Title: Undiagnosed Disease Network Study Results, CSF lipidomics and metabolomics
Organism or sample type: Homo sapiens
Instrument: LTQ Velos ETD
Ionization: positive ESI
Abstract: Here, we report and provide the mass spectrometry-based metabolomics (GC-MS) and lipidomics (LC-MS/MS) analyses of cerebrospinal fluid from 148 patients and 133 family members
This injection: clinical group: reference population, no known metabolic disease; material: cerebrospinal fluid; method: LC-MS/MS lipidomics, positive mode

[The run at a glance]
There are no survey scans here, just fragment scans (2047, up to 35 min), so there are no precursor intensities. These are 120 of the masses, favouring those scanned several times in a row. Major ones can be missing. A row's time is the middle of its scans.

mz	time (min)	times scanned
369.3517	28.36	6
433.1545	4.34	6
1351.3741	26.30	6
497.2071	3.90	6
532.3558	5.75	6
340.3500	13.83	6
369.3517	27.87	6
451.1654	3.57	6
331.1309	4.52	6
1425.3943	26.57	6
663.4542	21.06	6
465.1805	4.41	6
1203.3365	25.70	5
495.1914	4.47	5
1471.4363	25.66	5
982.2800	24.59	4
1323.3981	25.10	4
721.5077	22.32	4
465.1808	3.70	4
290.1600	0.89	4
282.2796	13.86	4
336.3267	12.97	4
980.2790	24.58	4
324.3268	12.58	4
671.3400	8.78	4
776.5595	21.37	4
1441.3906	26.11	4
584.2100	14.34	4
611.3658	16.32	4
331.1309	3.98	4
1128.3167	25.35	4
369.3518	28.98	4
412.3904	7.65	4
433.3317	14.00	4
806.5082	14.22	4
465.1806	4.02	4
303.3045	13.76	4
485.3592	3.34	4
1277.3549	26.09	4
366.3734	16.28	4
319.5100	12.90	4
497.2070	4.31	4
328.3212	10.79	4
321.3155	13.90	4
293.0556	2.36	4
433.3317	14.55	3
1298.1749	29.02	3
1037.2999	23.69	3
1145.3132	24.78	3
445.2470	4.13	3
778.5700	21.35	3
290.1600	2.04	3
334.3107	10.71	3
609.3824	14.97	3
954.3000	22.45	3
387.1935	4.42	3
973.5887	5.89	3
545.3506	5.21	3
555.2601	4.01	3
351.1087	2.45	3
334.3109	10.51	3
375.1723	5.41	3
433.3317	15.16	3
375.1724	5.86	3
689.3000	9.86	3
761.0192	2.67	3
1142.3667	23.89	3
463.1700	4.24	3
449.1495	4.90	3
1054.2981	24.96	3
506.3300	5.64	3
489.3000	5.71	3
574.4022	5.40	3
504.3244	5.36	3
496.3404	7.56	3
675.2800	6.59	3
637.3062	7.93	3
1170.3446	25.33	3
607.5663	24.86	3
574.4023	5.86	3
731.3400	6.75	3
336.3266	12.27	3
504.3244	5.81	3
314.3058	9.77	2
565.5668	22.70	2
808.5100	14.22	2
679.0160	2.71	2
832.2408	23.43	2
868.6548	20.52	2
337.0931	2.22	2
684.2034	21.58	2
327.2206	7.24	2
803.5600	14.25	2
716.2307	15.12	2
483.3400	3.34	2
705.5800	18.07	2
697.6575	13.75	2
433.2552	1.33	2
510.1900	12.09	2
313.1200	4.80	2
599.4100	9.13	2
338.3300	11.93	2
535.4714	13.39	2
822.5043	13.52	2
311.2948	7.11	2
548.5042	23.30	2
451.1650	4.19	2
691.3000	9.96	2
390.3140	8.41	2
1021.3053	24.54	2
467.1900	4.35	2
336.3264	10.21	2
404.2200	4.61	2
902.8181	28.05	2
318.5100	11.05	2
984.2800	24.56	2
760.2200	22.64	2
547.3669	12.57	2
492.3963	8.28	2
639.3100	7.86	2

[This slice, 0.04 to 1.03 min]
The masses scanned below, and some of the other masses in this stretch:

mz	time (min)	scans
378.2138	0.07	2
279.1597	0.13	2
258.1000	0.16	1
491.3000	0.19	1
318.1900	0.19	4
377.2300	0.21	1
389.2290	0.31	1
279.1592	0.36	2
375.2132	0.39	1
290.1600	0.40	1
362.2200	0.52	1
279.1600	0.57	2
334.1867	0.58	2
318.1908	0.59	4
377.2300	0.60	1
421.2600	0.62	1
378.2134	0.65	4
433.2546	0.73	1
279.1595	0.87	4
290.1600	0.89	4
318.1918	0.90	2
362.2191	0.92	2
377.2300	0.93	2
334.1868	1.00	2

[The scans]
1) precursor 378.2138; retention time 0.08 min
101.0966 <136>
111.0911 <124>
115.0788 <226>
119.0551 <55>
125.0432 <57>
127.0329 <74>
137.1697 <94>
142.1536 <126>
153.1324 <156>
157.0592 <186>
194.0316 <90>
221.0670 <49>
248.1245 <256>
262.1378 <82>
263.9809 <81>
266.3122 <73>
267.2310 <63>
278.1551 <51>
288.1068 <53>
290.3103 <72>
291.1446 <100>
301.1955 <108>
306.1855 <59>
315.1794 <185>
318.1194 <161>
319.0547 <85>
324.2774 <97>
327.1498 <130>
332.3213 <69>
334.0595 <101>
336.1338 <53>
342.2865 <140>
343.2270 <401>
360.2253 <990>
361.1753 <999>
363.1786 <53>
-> Small ions: 111.0911 C6H11N2+, 101.0966 C6H13O+.

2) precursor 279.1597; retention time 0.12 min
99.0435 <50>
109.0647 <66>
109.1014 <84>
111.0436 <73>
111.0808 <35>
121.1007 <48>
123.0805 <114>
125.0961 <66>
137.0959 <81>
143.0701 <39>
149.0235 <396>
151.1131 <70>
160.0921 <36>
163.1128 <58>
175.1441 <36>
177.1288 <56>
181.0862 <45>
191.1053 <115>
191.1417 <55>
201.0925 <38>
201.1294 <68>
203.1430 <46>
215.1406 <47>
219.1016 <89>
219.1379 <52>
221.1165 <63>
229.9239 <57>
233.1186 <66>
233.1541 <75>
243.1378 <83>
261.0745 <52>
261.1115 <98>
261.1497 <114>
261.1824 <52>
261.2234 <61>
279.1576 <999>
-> Ion C16H23O4+, likely [M+H]+ of C16H22O4; structure open.
Peak formulas, by exact mass:
- m/z 279.1576 precursor
- m/z 261.1497 C16H21O3+ loss of H2O
- m/z 243.1378 C16H19O2+ loss of 2 H2O
- m/z 233.1541 C15H21O2+ loss of CH2O2
- m/z 233.1186 C14H17O3+ loss of C2H6O
- m/z 219.1379 C14H19O2+ loss of C2H4O2
- m/z 219.1016 C13H15O3+ loss of C3H8O
- m/z 203.1430 C14H19O+ loss of C2H4O3
- m/z 181.0862 C10H13O3+ loss of C6H10O
- m/z 163.1128 C11H15O+
- m/z 149.0235 C8H5O3+
- m/z 143.0701 C7H11O3+
- m/z 137.0959 C9H13O+
- m/z 125.0961 C8H13O+
- m/z 123.0805 C8H11O+
- m/z 121.1007 C9H13+
- m/z 111.0808 C7H11O+
- m/z 111.0436 C6H7O2+
- m/z 109.1014 C8H13+
- m/z 109.0647 C7H9O+
- m/z 99.0435 C5H7O2+
Ranked candidates for C16H22O4 [M+H]+:
- Dibutyl phthalate, CCCCOC(=O)c1ccccc1C(=O)OCCCC 0.17
- Octyl hydrogen phthalate, CCCCCCCCOC(=O)c1ccccc1C(=O)O 0.09
- Diisobutyl phthalate, CC(C)COC(=O)c1ccccc1C(=O)OCC(C)C 0.05
- MEHP, CCCCC(CC)COC(=O)c1ccccc1C(=O)O 0.04
- something else 0.65

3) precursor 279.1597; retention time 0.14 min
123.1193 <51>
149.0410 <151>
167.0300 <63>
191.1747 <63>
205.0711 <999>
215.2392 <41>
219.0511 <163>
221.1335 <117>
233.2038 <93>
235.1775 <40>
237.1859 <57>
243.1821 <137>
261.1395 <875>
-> Ion formula C16H23O4+; adduct and structure open. This scan alone may not settle the call. Some main peaks are unassigned, so the spectrum may be mixed.

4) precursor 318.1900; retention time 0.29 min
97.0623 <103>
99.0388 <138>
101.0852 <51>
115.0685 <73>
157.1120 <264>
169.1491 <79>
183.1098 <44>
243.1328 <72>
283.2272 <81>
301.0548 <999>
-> Ion formula C15H28NO6+; adduct and structure open. This scan alone may not settle the call. Some main peaks are unassigned, so the spectrum may be mixed.

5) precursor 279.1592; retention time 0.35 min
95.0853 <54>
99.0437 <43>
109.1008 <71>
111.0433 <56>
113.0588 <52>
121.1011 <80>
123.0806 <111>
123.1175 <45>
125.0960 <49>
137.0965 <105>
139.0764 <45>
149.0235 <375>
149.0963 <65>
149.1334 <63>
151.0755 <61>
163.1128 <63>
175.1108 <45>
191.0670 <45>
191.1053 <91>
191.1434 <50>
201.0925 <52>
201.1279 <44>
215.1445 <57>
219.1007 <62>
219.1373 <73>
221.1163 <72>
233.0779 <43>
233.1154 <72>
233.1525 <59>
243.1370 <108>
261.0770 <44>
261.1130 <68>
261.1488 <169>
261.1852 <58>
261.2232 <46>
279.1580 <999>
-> Ion C16H23O4+, likely [M+H]+ of C16H22O4; structure open.
Peak formulas, by exact mass:
- m/z 279.1580 precursor
- m/z 261.1488 C16H21O3+ loss of H2O
- m/z 201.1279 C14H17O+ loss of C2H6O3
- m/z 191.1434 C13H19O+ loss of C3H4O3
- m/z 163.1128 C11H15O+
- m/z 151.0755 C9H11O2+
- m/z 149.1334 C11H17+
- m/z 149.0963 C10H13O+
- m/z 149.0235 C8H5O3+
- m/z 139.0764 C8H11O2+
- m/z 137.0965 C9H13O+
- m/z 125.0960 C8H13O+
- m/z 123.1175 C9H15+
- m/z 123.0806 C8H11O+
- m/z 121.1011 C9H13+
- m/z 111.0433 C6H7O2+
- m/z 109.1008 C8H13+
- m/z 99.0437 C5H7O2+
- m/z 95.0853 C7H11+

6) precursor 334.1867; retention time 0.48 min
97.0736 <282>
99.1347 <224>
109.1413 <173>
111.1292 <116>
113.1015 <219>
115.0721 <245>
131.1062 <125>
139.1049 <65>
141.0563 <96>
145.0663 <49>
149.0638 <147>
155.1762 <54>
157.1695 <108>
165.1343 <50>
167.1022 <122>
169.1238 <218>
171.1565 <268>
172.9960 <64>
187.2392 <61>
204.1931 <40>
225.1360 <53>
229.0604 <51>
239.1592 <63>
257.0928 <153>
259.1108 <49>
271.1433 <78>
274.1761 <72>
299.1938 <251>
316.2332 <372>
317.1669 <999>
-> Mass differences fit C8H13NO5 to 131.1062. Small ions: 157.1695 C9H21N2+.

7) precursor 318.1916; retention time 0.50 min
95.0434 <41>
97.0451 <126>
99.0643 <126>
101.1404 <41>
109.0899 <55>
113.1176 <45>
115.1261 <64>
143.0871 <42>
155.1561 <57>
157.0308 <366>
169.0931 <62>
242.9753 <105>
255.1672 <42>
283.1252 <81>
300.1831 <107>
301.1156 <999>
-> Ion formula C15H28NO6+; adduct and structure open. This scan alone may not settle the call. Some main peaks are unassigned, so the spectrum may be mixed.

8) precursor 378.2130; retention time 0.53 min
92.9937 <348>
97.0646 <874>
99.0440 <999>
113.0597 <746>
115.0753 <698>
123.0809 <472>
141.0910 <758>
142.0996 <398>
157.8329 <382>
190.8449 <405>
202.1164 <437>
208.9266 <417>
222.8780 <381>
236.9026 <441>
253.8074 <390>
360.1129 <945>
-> Ion formula probably C17H32NO8+. This scan alone may not settle the call.
Peak formulas, by exact mass:
- m/z 141.0910 C8H13O2+
- m/z 123.0809 C8H11O+
- m/z 115.0753 C6H11O2+
- m/z 113.0597 C6H9O2+
- m/z 99.0440 C5H7O2+
- m/z 97.0646 C6H9O+

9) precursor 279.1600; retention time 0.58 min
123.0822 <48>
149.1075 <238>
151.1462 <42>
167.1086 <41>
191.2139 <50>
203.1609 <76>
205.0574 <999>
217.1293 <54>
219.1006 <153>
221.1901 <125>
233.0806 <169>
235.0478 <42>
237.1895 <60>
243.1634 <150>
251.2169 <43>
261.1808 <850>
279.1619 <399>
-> Ion formula probably C16H23O4+. This scan alone may not settle the call. Some main peaks are unassigned, so the spectrum may be mixed.

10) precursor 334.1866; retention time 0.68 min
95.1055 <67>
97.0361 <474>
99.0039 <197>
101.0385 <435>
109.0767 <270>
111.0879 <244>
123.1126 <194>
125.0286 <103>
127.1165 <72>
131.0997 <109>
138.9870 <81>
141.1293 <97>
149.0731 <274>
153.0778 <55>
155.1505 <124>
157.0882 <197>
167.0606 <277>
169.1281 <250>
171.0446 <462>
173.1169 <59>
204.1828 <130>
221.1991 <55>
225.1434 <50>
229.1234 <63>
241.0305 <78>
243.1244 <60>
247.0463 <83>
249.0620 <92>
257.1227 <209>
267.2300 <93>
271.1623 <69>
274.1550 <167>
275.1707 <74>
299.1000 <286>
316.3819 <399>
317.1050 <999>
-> Small ions: 109.0767 C6H9N2+, 101.0385 C8H5+.

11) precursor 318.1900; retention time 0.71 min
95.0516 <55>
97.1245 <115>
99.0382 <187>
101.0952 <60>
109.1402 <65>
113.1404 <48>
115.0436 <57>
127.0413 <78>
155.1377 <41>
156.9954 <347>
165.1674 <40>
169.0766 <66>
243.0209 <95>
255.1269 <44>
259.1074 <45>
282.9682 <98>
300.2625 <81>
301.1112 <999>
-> Ion formula C15H28NO6+; adduct and structure open. This scan alone may not settle the call. Some main peaks are unassigned, so the spectrum may be mixed.

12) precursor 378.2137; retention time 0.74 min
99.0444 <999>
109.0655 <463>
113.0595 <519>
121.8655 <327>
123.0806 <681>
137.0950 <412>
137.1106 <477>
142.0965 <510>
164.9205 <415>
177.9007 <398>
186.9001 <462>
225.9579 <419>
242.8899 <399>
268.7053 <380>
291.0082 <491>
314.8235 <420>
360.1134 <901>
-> Ion formula probably C17H32NO8+. This scan alone may not settle the call.

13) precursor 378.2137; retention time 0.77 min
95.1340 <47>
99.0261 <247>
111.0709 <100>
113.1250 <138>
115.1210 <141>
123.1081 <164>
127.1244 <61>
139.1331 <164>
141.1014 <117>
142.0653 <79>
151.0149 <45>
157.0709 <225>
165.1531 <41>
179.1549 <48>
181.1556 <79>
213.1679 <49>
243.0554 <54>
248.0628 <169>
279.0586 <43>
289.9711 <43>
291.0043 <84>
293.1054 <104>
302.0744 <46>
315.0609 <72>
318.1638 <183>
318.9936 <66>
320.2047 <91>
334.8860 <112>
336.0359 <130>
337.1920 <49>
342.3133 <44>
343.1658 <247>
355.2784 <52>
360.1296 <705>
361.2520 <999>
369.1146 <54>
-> Ion formula probably C17H32NO8+. This scan alone may not settle the call. Some main peaks are unassigned, so the spectrum may be mixed.

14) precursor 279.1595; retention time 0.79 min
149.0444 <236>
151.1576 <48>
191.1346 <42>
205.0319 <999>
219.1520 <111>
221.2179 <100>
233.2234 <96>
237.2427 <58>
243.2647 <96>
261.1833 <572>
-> Ion formula C16H23O4+; adduct and structure open. This scan alone may not settle the call. Some main peaks are unassigned, so the spectrum may be mixed.

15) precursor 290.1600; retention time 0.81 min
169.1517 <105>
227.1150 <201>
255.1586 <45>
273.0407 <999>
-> Ion formula C13H24NO6+; adduct and structure open. This scan alone may not settle the call. Some main peaks are unassigned, so the spectrum may be mixed.

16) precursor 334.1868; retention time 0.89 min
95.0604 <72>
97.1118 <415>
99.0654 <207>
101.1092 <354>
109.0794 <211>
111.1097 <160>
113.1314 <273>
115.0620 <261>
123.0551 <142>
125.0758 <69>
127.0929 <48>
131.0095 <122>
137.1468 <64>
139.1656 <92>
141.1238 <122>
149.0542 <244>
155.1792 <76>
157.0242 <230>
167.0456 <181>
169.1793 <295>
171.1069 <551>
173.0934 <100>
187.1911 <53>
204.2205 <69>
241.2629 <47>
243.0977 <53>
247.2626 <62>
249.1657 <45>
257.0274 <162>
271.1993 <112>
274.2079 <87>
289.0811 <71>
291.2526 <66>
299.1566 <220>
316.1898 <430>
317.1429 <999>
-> Small ions: 155.1792 C11H23+, 95.0604 C5H7N2+.

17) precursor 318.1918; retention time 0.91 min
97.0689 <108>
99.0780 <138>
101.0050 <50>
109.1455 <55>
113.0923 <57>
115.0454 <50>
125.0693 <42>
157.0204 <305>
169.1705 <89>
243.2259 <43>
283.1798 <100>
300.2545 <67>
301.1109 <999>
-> Ion formula C15H28NO6+; adduct and structure open. This scan alone may not settle the call. Some main peaks are unassigned, so the spectrum may be mixed.

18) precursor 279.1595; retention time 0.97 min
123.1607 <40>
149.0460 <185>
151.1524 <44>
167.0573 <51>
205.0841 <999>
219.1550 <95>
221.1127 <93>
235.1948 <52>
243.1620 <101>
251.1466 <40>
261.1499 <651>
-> Ion formula probably C16H23O4+.

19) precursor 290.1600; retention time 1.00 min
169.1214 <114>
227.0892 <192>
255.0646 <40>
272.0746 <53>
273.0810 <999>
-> Ion formula C13H24NO6+; adduct and structure open. This scan alone may not settle the call. Some main peaks are unassigned, so the spectrum may be mixed.

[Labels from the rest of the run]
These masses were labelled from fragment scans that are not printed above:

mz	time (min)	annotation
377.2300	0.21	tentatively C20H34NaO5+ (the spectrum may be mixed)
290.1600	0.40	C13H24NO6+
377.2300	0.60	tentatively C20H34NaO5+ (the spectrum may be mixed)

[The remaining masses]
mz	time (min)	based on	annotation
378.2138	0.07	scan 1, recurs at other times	unknown (perhaps background, or a peak's tail)
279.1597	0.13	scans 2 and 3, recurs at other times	probably C16H22O4 [M+H]+ (perhaps background, or a peak's tail)
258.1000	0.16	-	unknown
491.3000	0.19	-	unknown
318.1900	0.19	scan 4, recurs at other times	probably C15H28NO6+ (the spectrum may be mixed) (perhaps background, or a peak's tail)
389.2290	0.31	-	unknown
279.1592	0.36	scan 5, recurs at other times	probably C16H22O4 [M+H]+ (perhaps background, or a peak's tail)
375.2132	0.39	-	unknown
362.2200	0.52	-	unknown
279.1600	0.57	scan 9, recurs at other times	tentatively C16H23O4+ (the spectrum may be mixed) (perhaps background, or a peak's tail)
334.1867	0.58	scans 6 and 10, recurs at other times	unknown (perhaps background, or a peak's tail)
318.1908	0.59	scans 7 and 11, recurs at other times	probably C15H28NO6+ (the spectrum may be mixed) (perhaps background, or a peak's tail)
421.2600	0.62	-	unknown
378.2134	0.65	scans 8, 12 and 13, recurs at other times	tentatively C17H32NO8+ (perhaps background, or a peak's tail)
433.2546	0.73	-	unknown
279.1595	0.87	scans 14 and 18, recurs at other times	probably C16H23O4+ (the spectrum may be mixed) (perhaps background, or a peak's tail)
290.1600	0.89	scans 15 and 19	probably C13H24NO6+ (the spectrum may be mixed)
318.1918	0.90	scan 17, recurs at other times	probably C15H28NO6+ (the spectrum may be mixed) (perhaps background, or a peak's tail)
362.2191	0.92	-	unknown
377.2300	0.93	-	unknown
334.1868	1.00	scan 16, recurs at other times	unknown (perhaps background, or a peak's tail)